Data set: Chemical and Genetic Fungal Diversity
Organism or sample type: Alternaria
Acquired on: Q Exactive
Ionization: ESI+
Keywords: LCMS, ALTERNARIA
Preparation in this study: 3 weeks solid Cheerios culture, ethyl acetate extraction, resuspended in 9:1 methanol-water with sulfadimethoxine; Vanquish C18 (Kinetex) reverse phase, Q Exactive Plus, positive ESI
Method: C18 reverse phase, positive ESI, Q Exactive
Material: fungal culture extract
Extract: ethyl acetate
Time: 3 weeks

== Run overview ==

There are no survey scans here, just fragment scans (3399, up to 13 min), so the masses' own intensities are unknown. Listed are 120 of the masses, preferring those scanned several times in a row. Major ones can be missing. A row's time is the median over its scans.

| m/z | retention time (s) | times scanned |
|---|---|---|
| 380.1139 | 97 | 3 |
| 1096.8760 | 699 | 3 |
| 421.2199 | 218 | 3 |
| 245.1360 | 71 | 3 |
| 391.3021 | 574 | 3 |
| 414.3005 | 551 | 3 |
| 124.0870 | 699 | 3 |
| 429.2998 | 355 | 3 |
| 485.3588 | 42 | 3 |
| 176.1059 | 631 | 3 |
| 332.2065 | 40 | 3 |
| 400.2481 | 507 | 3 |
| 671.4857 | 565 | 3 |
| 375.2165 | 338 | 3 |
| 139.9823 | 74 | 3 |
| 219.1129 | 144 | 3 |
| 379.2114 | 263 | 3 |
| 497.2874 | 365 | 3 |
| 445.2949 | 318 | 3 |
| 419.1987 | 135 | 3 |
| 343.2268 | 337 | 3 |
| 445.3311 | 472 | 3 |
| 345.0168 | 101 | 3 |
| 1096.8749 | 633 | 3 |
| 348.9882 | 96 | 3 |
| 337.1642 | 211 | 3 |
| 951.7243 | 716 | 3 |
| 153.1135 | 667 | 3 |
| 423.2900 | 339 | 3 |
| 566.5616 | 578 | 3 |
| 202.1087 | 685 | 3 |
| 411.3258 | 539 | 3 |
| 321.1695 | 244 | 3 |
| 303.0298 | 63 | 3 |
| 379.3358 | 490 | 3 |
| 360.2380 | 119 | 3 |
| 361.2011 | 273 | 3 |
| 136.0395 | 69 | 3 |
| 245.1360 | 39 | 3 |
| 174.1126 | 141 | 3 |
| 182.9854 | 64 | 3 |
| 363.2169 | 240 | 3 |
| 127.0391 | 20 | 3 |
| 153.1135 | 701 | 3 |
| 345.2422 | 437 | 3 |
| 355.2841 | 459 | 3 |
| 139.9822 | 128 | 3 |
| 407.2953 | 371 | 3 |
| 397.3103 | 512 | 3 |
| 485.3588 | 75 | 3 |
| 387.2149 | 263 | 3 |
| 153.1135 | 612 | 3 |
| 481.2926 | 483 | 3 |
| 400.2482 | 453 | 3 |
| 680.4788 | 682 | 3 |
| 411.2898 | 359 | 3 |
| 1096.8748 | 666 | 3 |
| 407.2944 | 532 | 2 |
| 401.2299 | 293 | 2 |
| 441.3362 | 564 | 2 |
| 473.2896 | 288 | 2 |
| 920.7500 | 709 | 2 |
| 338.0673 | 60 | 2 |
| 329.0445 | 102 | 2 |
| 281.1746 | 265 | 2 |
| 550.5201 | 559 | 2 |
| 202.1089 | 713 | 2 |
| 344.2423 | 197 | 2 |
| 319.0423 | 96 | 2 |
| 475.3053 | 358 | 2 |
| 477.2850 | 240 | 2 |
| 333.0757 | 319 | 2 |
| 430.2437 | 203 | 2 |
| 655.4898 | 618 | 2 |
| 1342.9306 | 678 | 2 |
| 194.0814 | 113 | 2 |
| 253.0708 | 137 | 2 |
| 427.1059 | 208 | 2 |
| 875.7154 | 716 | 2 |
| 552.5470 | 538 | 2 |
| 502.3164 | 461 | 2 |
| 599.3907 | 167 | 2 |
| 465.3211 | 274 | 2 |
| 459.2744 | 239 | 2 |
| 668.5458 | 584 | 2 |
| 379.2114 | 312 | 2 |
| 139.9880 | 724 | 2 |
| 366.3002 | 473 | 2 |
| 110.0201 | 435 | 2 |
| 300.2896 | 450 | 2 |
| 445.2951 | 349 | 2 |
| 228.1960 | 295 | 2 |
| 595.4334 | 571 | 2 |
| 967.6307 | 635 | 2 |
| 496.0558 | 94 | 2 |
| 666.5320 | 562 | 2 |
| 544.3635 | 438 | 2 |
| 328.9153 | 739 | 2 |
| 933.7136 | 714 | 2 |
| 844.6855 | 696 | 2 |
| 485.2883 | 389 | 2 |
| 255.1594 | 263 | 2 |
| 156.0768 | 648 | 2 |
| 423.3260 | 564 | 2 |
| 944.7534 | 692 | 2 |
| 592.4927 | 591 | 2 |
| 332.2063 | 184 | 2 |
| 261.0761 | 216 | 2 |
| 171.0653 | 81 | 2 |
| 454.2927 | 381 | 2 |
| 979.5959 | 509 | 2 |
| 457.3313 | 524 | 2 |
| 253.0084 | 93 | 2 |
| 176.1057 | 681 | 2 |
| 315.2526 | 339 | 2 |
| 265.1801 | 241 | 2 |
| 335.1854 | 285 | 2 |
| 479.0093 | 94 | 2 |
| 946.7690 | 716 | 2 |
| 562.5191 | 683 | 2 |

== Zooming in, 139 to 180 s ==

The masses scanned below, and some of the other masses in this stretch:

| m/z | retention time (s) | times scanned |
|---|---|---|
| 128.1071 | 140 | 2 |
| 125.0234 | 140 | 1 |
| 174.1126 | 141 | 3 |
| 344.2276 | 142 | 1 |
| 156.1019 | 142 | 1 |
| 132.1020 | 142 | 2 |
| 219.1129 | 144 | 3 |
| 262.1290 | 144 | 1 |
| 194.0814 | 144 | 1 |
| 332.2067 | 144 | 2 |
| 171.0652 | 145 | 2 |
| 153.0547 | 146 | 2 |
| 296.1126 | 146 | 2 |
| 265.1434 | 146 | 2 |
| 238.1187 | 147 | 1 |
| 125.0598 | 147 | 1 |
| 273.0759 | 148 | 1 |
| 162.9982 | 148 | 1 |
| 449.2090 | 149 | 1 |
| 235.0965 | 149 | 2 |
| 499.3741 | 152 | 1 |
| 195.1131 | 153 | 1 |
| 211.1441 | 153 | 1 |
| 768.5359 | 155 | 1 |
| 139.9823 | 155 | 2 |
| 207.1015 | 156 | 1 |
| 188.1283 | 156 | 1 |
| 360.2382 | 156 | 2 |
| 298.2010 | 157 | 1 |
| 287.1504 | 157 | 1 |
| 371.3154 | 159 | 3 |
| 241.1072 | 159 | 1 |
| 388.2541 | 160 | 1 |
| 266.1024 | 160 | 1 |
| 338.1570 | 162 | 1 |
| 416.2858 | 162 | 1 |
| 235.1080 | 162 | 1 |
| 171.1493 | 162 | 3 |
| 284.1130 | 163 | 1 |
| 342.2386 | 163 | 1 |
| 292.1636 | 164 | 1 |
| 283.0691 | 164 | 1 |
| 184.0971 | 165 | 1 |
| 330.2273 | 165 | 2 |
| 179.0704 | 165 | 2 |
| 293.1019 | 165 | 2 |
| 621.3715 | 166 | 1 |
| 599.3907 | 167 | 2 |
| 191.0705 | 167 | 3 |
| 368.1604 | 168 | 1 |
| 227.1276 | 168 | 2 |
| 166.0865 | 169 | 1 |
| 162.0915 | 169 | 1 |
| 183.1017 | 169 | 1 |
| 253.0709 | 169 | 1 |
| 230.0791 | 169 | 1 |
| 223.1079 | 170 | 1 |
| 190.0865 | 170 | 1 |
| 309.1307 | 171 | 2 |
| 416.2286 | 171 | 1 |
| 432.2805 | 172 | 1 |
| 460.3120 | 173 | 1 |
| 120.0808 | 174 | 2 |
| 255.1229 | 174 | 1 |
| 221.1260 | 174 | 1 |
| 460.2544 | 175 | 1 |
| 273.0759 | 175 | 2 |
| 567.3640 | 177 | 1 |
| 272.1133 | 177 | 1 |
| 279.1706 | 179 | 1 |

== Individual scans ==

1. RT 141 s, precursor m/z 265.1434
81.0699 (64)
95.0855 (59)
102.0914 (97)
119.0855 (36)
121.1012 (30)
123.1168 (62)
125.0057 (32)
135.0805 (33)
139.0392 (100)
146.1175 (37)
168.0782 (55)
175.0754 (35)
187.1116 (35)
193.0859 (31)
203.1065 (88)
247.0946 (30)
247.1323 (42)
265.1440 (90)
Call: Ion C15H21O4+, likely [M+H]+ of C15H20O4; structure open.
Assigned peaks: 81.0699 = C6H9+; 95.0855 = C7H11+; 119.0855 = C9H11+; 123.1168 = C9H15+; 135.0805 = C9H11O+; 139.0392 = C7H7O3+; 168.0782 = C9H12O3+•; 175.0754 = C11H11O2+; 187.1116 = C13H15O+; 193.0859 = C11H13O3+; 203.1065 = C13H15O2+; 247.1323 = C15H19O3+; 265.1440 = C15H21O4+ precursor

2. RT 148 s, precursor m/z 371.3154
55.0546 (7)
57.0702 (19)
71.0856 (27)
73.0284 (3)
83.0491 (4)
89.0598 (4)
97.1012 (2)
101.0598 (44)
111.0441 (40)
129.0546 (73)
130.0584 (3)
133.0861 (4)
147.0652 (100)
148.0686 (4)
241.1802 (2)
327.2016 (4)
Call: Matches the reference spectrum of Di(2-ethylhexyl) adipate. Formula C22H42O4, ion [M+H]+, structure CCCCC(CC)COC(=O)CCCCC(=O)OCC(CC)CCCC.
Assigned peaks: 55.0546 = C4H7+; 57.0702 = C4H9+; 71.0856 = C5H11+; 101.0598 = C5H9O2+; 111.0441 = C6H7O2+; 129.0546 = C6H9O3+; 147.0652 = C6H11O4+; 241.1802 = C14H25O3+

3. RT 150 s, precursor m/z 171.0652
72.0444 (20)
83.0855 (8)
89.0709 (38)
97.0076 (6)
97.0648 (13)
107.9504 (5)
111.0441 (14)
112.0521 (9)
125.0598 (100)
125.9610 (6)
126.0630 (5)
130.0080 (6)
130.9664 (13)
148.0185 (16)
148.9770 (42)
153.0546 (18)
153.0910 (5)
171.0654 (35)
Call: Ion C8H11O4+, likely [M+H]+ of C8H10O4; structure open.
Ranked candidates for C8H10O4 [M+H]+: Penicillic acid, C=C(C)C(=O)C(=CC(=O)O)OC: 0.15; 5-hydroxy-4-methoxy-5-prop-1-en-2-ylfuran-2-one, C=C(C)C1(O)OC(=O)C=C1OC: 0.06; other: 0.79
Assigned peaks: 83.0855 = C6H11+; 97.0648 = C6H9O+; 111.0441 = C6H7O2+; 125.0598 = C7H9O2+; 153.0546 = C8H9O3+; 171.0654 = C8H11O4+ precursor

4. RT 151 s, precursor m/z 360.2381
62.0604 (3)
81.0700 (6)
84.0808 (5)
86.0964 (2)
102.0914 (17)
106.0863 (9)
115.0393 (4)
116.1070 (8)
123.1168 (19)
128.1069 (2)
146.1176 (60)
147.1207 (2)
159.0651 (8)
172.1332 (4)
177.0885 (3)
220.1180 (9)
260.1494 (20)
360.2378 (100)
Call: Ion C18H34NO6+, likely [M+H]+ of C18H33NO6; structure open.
Ranked candidates for C18H33NO6 [M+H]+: COC(=O)CCC(=O)OC1CC(C)(C)N(OCC(C)(C)O)C(C)(C)C1: 0.04; CC(C)(O)CON1C(C)(C)CC(OC(=O)CCCC(=O)O)CC1(C)C: 0.03; CC1(C)CC(O)CC(C)(C)N1CCOCCOC(=O)CCCC(=O)O (in silico): 0.03; other: 0.90
Assigned peaks: 62.0604 = C2H8NO+; 81.0700 = C6H9+; 84.0808 = C5H10N+; 102.0914 = C5H12NO+; 106.0863 = C4H12NO2+; 115.0393 = C5H7O3+; 116.1070 = C6H14NO+; 123.1168 = C9H15+; 146.1176 = C7H16NO2+; 159.0651 = C7H11O4+; 172.1332 = C9H18NO2+; 220.1180 = C9H18NO5+; 260.1494 = C12H22NO5+; 360.2378 = C18H34NO6+ precursor

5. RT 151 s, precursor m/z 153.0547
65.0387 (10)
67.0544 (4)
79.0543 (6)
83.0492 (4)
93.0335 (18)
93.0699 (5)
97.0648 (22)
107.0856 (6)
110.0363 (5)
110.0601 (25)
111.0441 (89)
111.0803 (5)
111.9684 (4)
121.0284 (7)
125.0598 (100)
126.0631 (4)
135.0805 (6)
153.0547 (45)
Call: Appears at about the same time as scan 3, and together they fit one molecule, C8H10O4, as [M+H]+ there and [M+H-H2O]+ here. That would make the ion C8H9O3+.
Assigned peaks: 65.0387 = C5H5+; 67.0544 = C5H7+; 79.0543 = C6H7+; 83.0492 = C5H7O+; 93.0335 = C6H5O+; 97.0648 = C6H9O+; 111.0441 = C6H7O2+; 121.0284 = C7H5O2+; 125.0598 = C7H9O2+; 153.0547 = C8H9O3+ precursor

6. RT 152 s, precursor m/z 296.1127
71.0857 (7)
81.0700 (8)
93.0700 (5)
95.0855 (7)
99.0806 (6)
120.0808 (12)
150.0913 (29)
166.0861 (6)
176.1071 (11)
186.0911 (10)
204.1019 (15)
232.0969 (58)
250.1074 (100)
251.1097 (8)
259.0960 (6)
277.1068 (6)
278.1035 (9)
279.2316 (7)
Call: Ion C14H18NO6+, likely [M+H]+ of C14H17NO6; structure open.
Assigned peaks: 71.0857 = C5H11+; 81.0700 = C6H9+; 93.0700 = C7H9+; 95.0855 = C7H11+; 99.0806 = C6H11O+; 120.0808 = C8H10N+; 150.0913 = C9H12NO+; 166.0861 = C9H12NO2+; 176.1071 = C11H14NO+; 186.0911 = C12H12NO+; 204.1019 = C12H14NO2+; 232.0969 = C13H14NO3+; 250.1074 = C13H16NO4+

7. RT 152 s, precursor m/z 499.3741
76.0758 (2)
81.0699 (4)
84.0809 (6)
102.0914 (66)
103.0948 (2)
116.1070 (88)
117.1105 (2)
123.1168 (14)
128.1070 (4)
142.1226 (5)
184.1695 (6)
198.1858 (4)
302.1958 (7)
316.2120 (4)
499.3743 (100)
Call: Ion C27H51N2O6+, likely [M+H]+ of C27H50N2O6; structure open.
Assigned peaks: 81.0699 = C6H9+; 84.0809 = C5H10N+; 102.0914 = C5H12NO+; 116.1070 = C6H14NO+; 123.1168 = C9H15+; 128.1070 = C7H14NO+; 142.1226 = C8H16NO+; 184.1695 = C11H22NO+; 198.1858 = C12H24NO+; 302.1958 = C15H28NO5+; 316.2120 = C16H30NO5+; 499.3743 = C27H51N2O6+ precursor

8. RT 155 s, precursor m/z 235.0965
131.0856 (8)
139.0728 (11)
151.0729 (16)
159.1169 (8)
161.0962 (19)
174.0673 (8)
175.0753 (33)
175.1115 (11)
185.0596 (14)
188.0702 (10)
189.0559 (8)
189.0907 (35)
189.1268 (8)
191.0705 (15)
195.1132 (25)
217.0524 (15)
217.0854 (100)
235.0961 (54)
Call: Ion C13H15O4+, likely [M+H]+ of C13H14O4; structure open.
Assigned peaks: 131.0856 = C10H11+; 161.0962 = C11H13O+; 175.0753 = C11H11O2+; 185.0596 = C12H9O2+; 189.0907 = C12H13O2+; 191.0705 = C11H11O3+; 217.0854 = C13H13O3+; 235.0961 = C13H15O4+ precursor

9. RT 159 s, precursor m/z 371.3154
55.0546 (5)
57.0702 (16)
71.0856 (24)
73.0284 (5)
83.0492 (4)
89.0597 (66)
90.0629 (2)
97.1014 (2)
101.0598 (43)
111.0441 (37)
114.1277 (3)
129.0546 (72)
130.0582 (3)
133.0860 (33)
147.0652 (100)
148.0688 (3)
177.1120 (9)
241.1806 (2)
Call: Tentative: Di(2-ethylhexyl) adipate (C22H42O4, [M+H]+), CCCCC(CC)COC(=O)CCCCC(=O)OCC(CC)CCCC, or a close isomer. Compound class: Lipids and lipid-like molecules > Fatty Acyls.
Assigned peaks: 55.0546 = C4H7+; 57.0702 = C4H9+; 71.0856 = C5H11+; 101.0598 = C5H9O2+; 111.0441 = C6H7O2+; 129.0546 = C6H9O3+; 147.0652 = C6H11O4+; 241.1806 = C14H25O3+

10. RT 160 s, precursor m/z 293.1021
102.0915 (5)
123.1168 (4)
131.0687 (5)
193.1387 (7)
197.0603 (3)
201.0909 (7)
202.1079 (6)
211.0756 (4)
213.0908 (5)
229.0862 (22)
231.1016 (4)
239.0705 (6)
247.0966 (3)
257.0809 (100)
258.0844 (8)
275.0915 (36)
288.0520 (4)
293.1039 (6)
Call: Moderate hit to Altenuene, COc1cc(O)c2c(c1)C1=CC(O)C(O)CC1(C)OC2=O; C15H16O6 as [M+H]+. The formula is firmer than the structure.
Assigned peaks: 197.0603 = C13H9O2+; 201.0909 = C13H13O2+; 211.0756 = C14H11O2+; 213.0908 = C14H13O2+; 229.0862 = C14H13O3+; 231.1016 = C14H15O3+; 239.0705 = C15H11O3+; 247.0966 = C14H15O4+; 257.0809 = C15H13O4+; 275.0915 = C15H15O5+; 293.1039 = C15H17O6+ precursor

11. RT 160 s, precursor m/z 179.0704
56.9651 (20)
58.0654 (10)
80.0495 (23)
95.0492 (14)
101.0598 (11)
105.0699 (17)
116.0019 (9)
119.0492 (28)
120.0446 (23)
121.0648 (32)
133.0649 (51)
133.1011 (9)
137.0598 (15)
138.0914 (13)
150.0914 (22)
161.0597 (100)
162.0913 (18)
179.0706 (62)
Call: Ion C10H11O3+, likely [M+H]+ of C10H10O3; structure open.
Assigned peaks: 95.0492 = C6H7O+; 105.0699 = C8H9+; 119.0492 = C8H7O+; 121.0648 = C8H9O+; 133.0649 = C9H9O+; 137.0598 = C8H9O2+; 161.0597 = C10H9O2+; 179.0706 = C10H11O3+ precursor

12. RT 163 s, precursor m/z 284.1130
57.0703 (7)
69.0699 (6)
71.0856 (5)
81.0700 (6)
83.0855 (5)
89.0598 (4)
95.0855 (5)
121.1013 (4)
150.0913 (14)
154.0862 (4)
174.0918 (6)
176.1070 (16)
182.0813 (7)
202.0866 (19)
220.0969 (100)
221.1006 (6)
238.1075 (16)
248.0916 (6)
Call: Ion C13H18NO6+, likely [M+H]+ of C13H17NO6; structure open.
Ranked candidates for C13H17NO6 [M+H]+: COc1ncc(C)cc1CCC(O)(CC(=O)O)C(=O)O: 0.27; other: 0.73
Assigned peaks: 57.0703 = C4H9+; 69.0699 = C5H9+; 71.0856 = C5H11+; 81.0700 = C6H9+; 83.0855 = C6H11+; 89.0598 = C4H9O2+; 95.0855 = C7H11+; 150.0913 = C9H12NO+; 154.0862 = C8H12NO2+; 174.0918 = C11H12NO+; 176.1070 = C11H14NO+; 182.0813 = C9H12NO3+; 202.0866 = C12H12NO2+; 220.0969 = C12H14NO3+; 238.1075 = C12H16NO4+; 248.0916 = C13H14NO4+

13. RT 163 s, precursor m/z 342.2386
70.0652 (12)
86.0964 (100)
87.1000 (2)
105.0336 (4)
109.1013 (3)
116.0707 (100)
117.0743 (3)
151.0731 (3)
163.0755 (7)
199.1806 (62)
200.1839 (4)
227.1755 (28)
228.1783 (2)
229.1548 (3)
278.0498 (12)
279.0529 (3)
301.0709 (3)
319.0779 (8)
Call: [M+H]+ of C17H31N3O4; a weak lead is Ile-Ile-Pro, CCC(C)C(N)C(=O)NC(C(=O)N1CCCC1C(=O)O)C(C)CC or something close to it. Class: Carboxylic acids and derivatives.
Ranked candidates for C17H31N3O4 [M+H]+: Ile-Ile-Pro, CCC(C)C(N)C(=O)NC(C(=O)N1CCCC1C(=O)O)C(C)CC: 0.25; Ile-Leu-Pro, CCC(C)C(N)C(=O)NC(CC(C)C)C(=O)N1CCCC1C(=O)O: 0.08; Leu-Ile-Pro, CCC(C)C(NC(=O)C(N)CC(C)C)C(=O)N1CCCC1C(=O)O: 0.05; Leu-Leu-Pro, CC(C)CC(N)C(=O)NC(CC(C)C)C(=O)N1CCCC1C(=O)O: 0.05; other: 0.57
Assigned peaks: 70.0652 = C4H8N+; 86.0964 = C5H12N+; 105.0336 = C7H5O+; 116.0707 = C5H10NO2+; 163.0755 = C10H11O2+; 199.1806 = C11H23N2O+; 227.1755 = C12H23N2O2+

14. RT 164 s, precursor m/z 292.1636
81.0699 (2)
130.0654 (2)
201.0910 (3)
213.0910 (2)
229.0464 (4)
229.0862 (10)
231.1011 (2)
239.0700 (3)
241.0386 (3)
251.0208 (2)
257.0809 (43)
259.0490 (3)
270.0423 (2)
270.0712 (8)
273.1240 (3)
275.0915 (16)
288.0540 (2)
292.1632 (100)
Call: Best ion formula, uncertain: C13H23N3NaO3+. This ion alone may not settle the call.

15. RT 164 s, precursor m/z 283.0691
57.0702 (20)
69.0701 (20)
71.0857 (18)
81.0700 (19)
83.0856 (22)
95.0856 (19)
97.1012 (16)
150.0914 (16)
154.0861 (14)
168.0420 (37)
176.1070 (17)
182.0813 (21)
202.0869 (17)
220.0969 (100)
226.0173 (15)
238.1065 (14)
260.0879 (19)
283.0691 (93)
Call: Best ion formula, uncertain: C13H12N2NaO4+. A better scan would help confirm this.

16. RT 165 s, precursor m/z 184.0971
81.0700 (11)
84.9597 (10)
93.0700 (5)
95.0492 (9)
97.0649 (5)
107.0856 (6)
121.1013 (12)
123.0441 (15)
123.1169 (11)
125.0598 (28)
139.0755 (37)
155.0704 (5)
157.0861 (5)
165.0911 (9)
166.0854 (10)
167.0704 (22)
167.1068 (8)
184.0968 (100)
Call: Ion C9H14NO3+, likely [M+H]+ of C9H13NO3; structure open.
Ranked candidates for C9H13NO3 [M+H]+: 3-Aipta, CC(=O)C1=C(O)C(C(C)C)NC1=O: 0.20; other: 0.80
Assigned peaks: 81.0700 = C6H9+; 93.0700 = C7H9+; 95.0492 = C6H7O+; 97.0649 = C6H9O+; 107.0856 = C8H11+; 123.0441 = C7H7O2+; 125.0598 = C7H9O2+; 139.0755 = C8H11O2+; 155.0704 = C8H11O3+; 157.0861 = C8H13O3+; 166.0854 = C9H12NO2+; 167.0704 = C9H11O3+; 184.0968 = C9H14NO3+ precursor

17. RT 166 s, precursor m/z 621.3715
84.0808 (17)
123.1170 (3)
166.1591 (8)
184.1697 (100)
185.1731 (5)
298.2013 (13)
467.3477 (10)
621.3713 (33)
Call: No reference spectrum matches. No confident formula. Fragments with one fitting formula: 166.1591 C11H20N+, 84.0808 C5H10N+. Often a marker: 84.0808 (lysine or pipecolate immonium); isomers are possible.

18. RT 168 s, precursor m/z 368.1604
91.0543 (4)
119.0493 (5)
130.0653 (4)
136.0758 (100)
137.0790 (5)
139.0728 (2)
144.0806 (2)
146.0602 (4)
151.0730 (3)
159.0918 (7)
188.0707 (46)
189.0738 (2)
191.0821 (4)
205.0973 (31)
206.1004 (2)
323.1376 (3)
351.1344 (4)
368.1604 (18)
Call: Likely YW dipeptide, NC(Cc1ccc(O)cc1)C(=O)NC(Cc1c[nH]c2ccccc12)C(=O)O or a close isomer (C20H21N3O4, [M+H]+). Class: Carboxylic acids and derivatives.
Assigned peaks: 119.0493 = C8H7O+; 136.0758 = C8H10NO+; 159.0918 = C10H11N2+; 188.0707 = C11H10NO2+; 205.0973 = C11H13N2O2+; 368.1604 = C20H22N3O4+ precursor

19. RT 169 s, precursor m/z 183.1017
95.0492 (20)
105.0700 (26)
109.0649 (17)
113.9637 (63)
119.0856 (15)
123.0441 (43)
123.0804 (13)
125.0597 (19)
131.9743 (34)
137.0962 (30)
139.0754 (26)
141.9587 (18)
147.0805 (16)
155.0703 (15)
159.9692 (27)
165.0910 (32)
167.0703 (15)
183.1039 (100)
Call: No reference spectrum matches. No confident formula. Mass differences fit H2O to 165.0910, C2H4 to 155.0703, 2 H2O to 147.0805, CH2O2 to 137.0962. Fragments with one fitting formula: 155.0703 C8H11O3+, 139.0754 C8H11O2+, 137.0962 C9H13O+, 125.0597 C7H9O2+, 123.0804 C8H11O+, 123.0441 C7H7O2+, 119.0856 C9H11+, 109.0649 C7H9O+, 105.0700 C8H9+, 95.0492 C6H7O+.

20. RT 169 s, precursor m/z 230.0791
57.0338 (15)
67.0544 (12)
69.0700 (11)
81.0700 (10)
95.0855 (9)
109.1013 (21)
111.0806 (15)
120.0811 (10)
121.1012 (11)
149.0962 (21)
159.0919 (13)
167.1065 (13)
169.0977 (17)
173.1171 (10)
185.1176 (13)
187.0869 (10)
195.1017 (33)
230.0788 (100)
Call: Best ion formula, uncertain: C11H13NNaO3+. This ion alone may not settle the call.
Assigned peaks: 57.0338 = C3H5O+; 67.0544 = C5H7+; 69.0700 = C5H9+; 81.0700 = C6H9+; 95.0855 = C7H11+; 109.1013 = C8H13+; 111.0806 = C7H11O+; 120.0811 = C8H10N+; 149.0962 = C10H13O+; 230.0788 = C11H13NNaO3+ precursor

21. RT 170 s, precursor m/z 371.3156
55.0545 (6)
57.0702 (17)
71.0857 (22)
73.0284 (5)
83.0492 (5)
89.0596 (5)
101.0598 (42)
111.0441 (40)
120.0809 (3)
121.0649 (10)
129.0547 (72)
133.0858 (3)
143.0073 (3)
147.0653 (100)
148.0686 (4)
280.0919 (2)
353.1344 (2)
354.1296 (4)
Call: Tentative: Di(2-ethylhexyl) adipate (C22H42O4, [M+H]+), CCCCC(CC)COC(=O)CCCCC(=O)OCC(CC)CCCC, or a close isomer. (Lipids and lipid-like molecules > Fatty Acyls).
Assigned peaks: 55.0545 = C4H7+; 57.0702 = C4H9+; 71.0857 = C5H11+; 101.0598 = C5H9O2+; 111.0441 = C6H7O2+; 129.0547 = C6H9O3+; 147.0653 = C6H11O4+

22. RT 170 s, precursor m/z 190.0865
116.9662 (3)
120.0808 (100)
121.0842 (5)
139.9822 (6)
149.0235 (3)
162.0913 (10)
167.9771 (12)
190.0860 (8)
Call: Tentatively N-acetylphenylalanine, CC(=O)NC(Cc1ccccc1)C(=O)O (C11H13NO3, [M+H-H2O]+). Class: Carboxylic acids and derivatives.
Ranked candidates: N-acetylphenylalanine, CC(=O)NC(Cc1ccccc1)C(=O)O as [M+H-H2O]+: 0.58; 4-benzyl-2-methyl-4H-1,3-oxazol-5-one, CC1=NC(Cc2ccccc2)C(=O)O1 as [M+H]+: 0.07; other: 0.35
Assigned peaks: 120.0808 = C8H10N+; 162.0913 = C10H12NO+; 190.0860 = C11H12NO2+ precursor

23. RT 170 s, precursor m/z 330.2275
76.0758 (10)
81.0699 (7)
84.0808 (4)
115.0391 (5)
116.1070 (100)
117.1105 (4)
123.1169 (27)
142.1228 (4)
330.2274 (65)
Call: Ion C17H32NO5+, likely [M+H]+ of C17H31NO5; structure open. Class: Fatty Acyls.
Ranked candidates for C17H31NO5 [M+H]+: COCCN1C(C)(C)CC(OC(=O)CCCC(=O)O)CC1(C)C (in silico): 0.09; COCCN1C(C)(C)CC(OC(=O)CCC(=O)OC)CC1(C)C (in silico): 0.06; other: 0.85
Assigned peaks: 76.0758 = C3H10NO+; 81.0699 = C6H9+; 115.0391 = C5H7O3+; 116.1070 = C6H14NO+; 123.1169 = C9H15+; 142.1228 = C8H16NO+; 330.2274 = C17H32NO5+ precursor

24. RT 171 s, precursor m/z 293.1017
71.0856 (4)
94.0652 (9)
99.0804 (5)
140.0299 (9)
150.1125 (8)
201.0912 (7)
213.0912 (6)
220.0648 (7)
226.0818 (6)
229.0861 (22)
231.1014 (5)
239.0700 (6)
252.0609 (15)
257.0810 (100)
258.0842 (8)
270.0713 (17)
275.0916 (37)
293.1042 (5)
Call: Tentative: Altenuene (C15H16O6, [M+H]+), COc1cc(O)c2c(c1)C1=CC(O)C(O)CC1(C)OC2=O, or a close isomer. (Organoheterocyclic compounds / Benzopyrans).
Assigned peaks: 201.0912 = C13H13O2+; 213.0912 = C14H13O2+; 229.0861 = C14H13O3+; 231.1014 = C14H15O3+; 239.0700 = C15H11O3+; 257.0810 = C15H13O4+; 275.0916 = C15H15O5+; 293.1042 = C15H17O6+ precursor

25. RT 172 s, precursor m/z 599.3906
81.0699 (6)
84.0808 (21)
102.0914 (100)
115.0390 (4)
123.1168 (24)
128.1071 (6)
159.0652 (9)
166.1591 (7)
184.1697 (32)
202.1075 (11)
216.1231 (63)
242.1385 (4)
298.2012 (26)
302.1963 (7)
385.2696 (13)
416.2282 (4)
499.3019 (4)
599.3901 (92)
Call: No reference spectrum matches. Ranked ion formulas (unconfirmed): C31H55N2O9+ 0.66. Assuming C31H55N2O9+: assigned ions: 385.2696 C20H37N2O5+, 302.1963 C15H28NO5+, 298.2012 C16H28NO4+, 216.1231 C10H18NO4+, 202.1075 C9H16NO4+, 184.1697 C11H22NO+, 166.1591 C11H20N+, 159.0652 C7H11O4+, 128.1071 C7H14NO+, 123.1168 C9H15+, 102.0914 C5H12NO+, 84.0808 C5H10N+, 81.0699 C6H9+.

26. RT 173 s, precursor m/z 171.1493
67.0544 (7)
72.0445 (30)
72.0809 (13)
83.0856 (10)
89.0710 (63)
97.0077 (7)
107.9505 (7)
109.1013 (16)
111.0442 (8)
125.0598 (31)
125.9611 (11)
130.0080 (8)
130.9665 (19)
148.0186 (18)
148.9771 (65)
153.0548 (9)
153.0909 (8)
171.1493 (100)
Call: Best ion formula, uncertain: C9H19N2O+.

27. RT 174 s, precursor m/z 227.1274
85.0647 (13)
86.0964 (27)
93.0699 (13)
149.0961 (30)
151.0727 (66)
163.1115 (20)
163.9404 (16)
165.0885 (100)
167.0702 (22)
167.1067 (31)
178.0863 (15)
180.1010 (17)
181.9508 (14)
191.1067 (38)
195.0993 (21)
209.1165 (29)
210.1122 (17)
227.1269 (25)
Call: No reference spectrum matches. No confident formula. Mass differences fit H2O to 209.1165, 2 H2O to 191.1067, C2H4O2 to 167.1067, CH2O2 + H2O to 163.1115. Fragments with one fitting formula: 163.1115 C11H15O+, 149.0961 C10H13O+, 93.0699 C7H9+, 86.0964 C5H12N+, 85.0647 C5H9O+. Often a marker: 86.0964 (leucine or isoleucine immonium); isomers are possible.

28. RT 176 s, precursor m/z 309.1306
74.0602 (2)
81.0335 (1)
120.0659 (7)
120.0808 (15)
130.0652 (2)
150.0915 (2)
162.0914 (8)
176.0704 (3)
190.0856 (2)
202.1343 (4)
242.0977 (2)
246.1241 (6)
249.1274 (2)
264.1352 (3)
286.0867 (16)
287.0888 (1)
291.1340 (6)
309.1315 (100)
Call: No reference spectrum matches. No confident formula. Fragments with one fitting formula: 150.0915 C9H12NO+, 130.0652 C9H8N+, 120.0808 C8H10N+, 120.0659 C4H10NO3+, 81.0335 C5H5O+, 74.0602 C3H8NO+. Often a marker: 120.0808 (phenylalanine immonium); isomers are possible.

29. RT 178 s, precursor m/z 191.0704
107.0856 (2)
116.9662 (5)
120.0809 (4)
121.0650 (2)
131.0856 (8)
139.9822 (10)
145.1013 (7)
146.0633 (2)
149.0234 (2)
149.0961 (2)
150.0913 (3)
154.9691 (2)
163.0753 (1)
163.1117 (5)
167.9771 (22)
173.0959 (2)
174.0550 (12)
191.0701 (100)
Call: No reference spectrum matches. No confident formula. Fragments with one fitting formula: 131.0856 C10H11+, 121.0650 C8H9O+.

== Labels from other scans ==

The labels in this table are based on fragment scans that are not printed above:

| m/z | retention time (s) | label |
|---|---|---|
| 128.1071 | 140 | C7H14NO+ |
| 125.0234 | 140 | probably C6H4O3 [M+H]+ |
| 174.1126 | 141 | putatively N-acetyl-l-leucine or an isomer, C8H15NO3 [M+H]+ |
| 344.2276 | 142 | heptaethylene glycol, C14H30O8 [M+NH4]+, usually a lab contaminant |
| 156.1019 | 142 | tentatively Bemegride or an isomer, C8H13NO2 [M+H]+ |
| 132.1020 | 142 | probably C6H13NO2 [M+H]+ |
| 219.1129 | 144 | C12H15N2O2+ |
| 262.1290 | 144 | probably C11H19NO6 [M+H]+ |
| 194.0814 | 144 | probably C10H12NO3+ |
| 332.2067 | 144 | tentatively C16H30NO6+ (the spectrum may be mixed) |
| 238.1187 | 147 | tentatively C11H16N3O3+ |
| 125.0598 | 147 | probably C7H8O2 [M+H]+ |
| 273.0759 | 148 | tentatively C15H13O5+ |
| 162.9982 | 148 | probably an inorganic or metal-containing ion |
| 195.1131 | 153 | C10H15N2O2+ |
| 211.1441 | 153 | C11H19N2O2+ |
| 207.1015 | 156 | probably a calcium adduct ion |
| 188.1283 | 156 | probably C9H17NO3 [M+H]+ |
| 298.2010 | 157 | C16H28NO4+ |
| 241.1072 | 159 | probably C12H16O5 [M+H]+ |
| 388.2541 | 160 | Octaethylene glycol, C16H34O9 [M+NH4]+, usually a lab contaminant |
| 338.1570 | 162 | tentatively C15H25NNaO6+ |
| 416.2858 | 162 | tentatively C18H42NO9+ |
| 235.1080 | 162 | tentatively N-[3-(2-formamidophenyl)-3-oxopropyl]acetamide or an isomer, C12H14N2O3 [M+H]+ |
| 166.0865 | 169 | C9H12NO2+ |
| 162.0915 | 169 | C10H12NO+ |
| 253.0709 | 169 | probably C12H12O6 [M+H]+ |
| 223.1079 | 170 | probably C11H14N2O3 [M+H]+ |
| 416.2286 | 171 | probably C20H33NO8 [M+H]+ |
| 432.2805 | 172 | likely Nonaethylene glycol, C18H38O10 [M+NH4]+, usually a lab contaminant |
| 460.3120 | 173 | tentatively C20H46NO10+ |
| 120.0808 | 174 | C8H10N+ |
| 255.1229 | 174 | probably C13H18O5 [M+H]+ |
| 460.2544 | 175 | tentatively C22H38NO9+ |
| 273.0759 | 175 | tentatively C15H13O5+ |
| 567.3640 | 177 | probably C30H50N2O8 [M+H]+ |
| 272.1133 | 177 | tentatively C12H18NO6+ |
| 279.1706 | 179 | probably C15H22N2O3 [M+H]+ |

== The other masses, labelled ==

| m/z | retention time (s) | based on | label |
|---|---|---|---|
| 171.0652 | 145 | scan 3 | probably C8H10O4 [M+H]+ |
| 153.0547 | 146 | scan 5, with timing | probably [M+H-H2O]+ of the molecule that gives 171.0652 (C8H10O4) |
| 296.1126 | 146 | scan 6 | probably C14H17NO6 [M+H]+ |
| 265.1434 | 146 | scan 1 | probably C15H20O4 [M+H]+ |
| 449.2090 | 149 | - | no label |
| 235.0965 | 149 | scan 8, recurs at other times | probably C13H14O4 [M+H]+ (perhaps background, or a peak's tail) |
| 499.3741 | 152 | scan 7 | probably C27H50N2O6 [M+H]+ |
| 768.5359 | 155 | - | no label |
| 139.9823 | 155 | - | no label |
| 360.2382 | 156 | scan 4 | probably C18H33NO6 [M+H]+ |
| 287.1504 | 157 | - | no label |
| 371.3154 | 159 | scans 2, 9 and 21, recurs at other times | putatively Di(2-ethylhexyl) adipate, C22H42O4 [M+H]+, usually a lab contaminant (perhaps background, or a peak's tail) |
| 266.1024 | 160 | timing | probably [M+H-H2O]+ of the molecule that gives 284.1130 (C13H17NO6) |
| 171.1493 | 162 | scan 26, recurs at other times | tentatively C9H19N2O+ (perhaps background, or a peak's tail) |
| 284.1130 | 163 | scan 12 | probably C13H17NO6 [M+H]+ |
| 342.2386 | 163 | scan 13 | tentatively Ile-Ile-Pro or an isomer, C17H31N3O4 [M+H]+ |
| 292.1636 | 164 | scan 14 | tentatively C13H23N3NaO3+ |
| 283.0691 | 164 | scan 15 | tentatively C13H12N2NaO4+ |
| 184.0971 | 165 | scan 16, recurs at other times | probably C9H13NO3 [M+H]+ (perhaps background, or a peak's tail) |
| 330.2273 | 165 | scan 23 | probably C17H31NO5 [M+H]+ |
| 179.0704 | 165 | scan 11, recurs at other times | probably C10H10O3 [M+H]+ (perhaps background, or a peak's tail) |
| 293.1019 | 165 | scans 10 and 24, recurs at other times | tentatively Altenuene or an isomer, C15H16O6 [M+H]+ (perhaps background, or a peak's tail) |
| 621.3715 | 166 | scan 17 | no label |
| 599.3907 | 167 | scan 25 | no label |
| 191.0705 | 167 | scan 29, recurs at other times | no label (perhaps background, or a peak's tail) |
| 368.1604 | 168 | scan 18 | likely YW dipeptide or an isomer, C20H21N3O4 [M+H]+ |
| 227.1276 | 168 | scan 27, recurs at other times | no label (perhaps background, or a peak's tail) |
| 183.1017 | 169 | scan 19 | no label |
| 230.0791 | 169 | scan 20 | tentatively C11H13NNaO3+ |
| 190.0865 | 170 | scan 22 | tentatively N-acetylphenylalanine, C11H13NO3 [M+H-H2O]+ |
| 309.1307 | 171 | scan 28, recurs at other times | no label (perhaps background, or a peak's tail) |
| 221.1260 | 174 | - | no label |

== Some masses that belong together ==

- At 145 s, 2 masses probably come from one molecule, C8H10O4: 171.0652 [M+H]+ and 153.0547 [M+H-H2O]+.
- At 163 s, 2 masses probably come from one molecule, C13H17NO6: 284.1130 [M+H]+ and 266.1024 [M+H-H2O]+.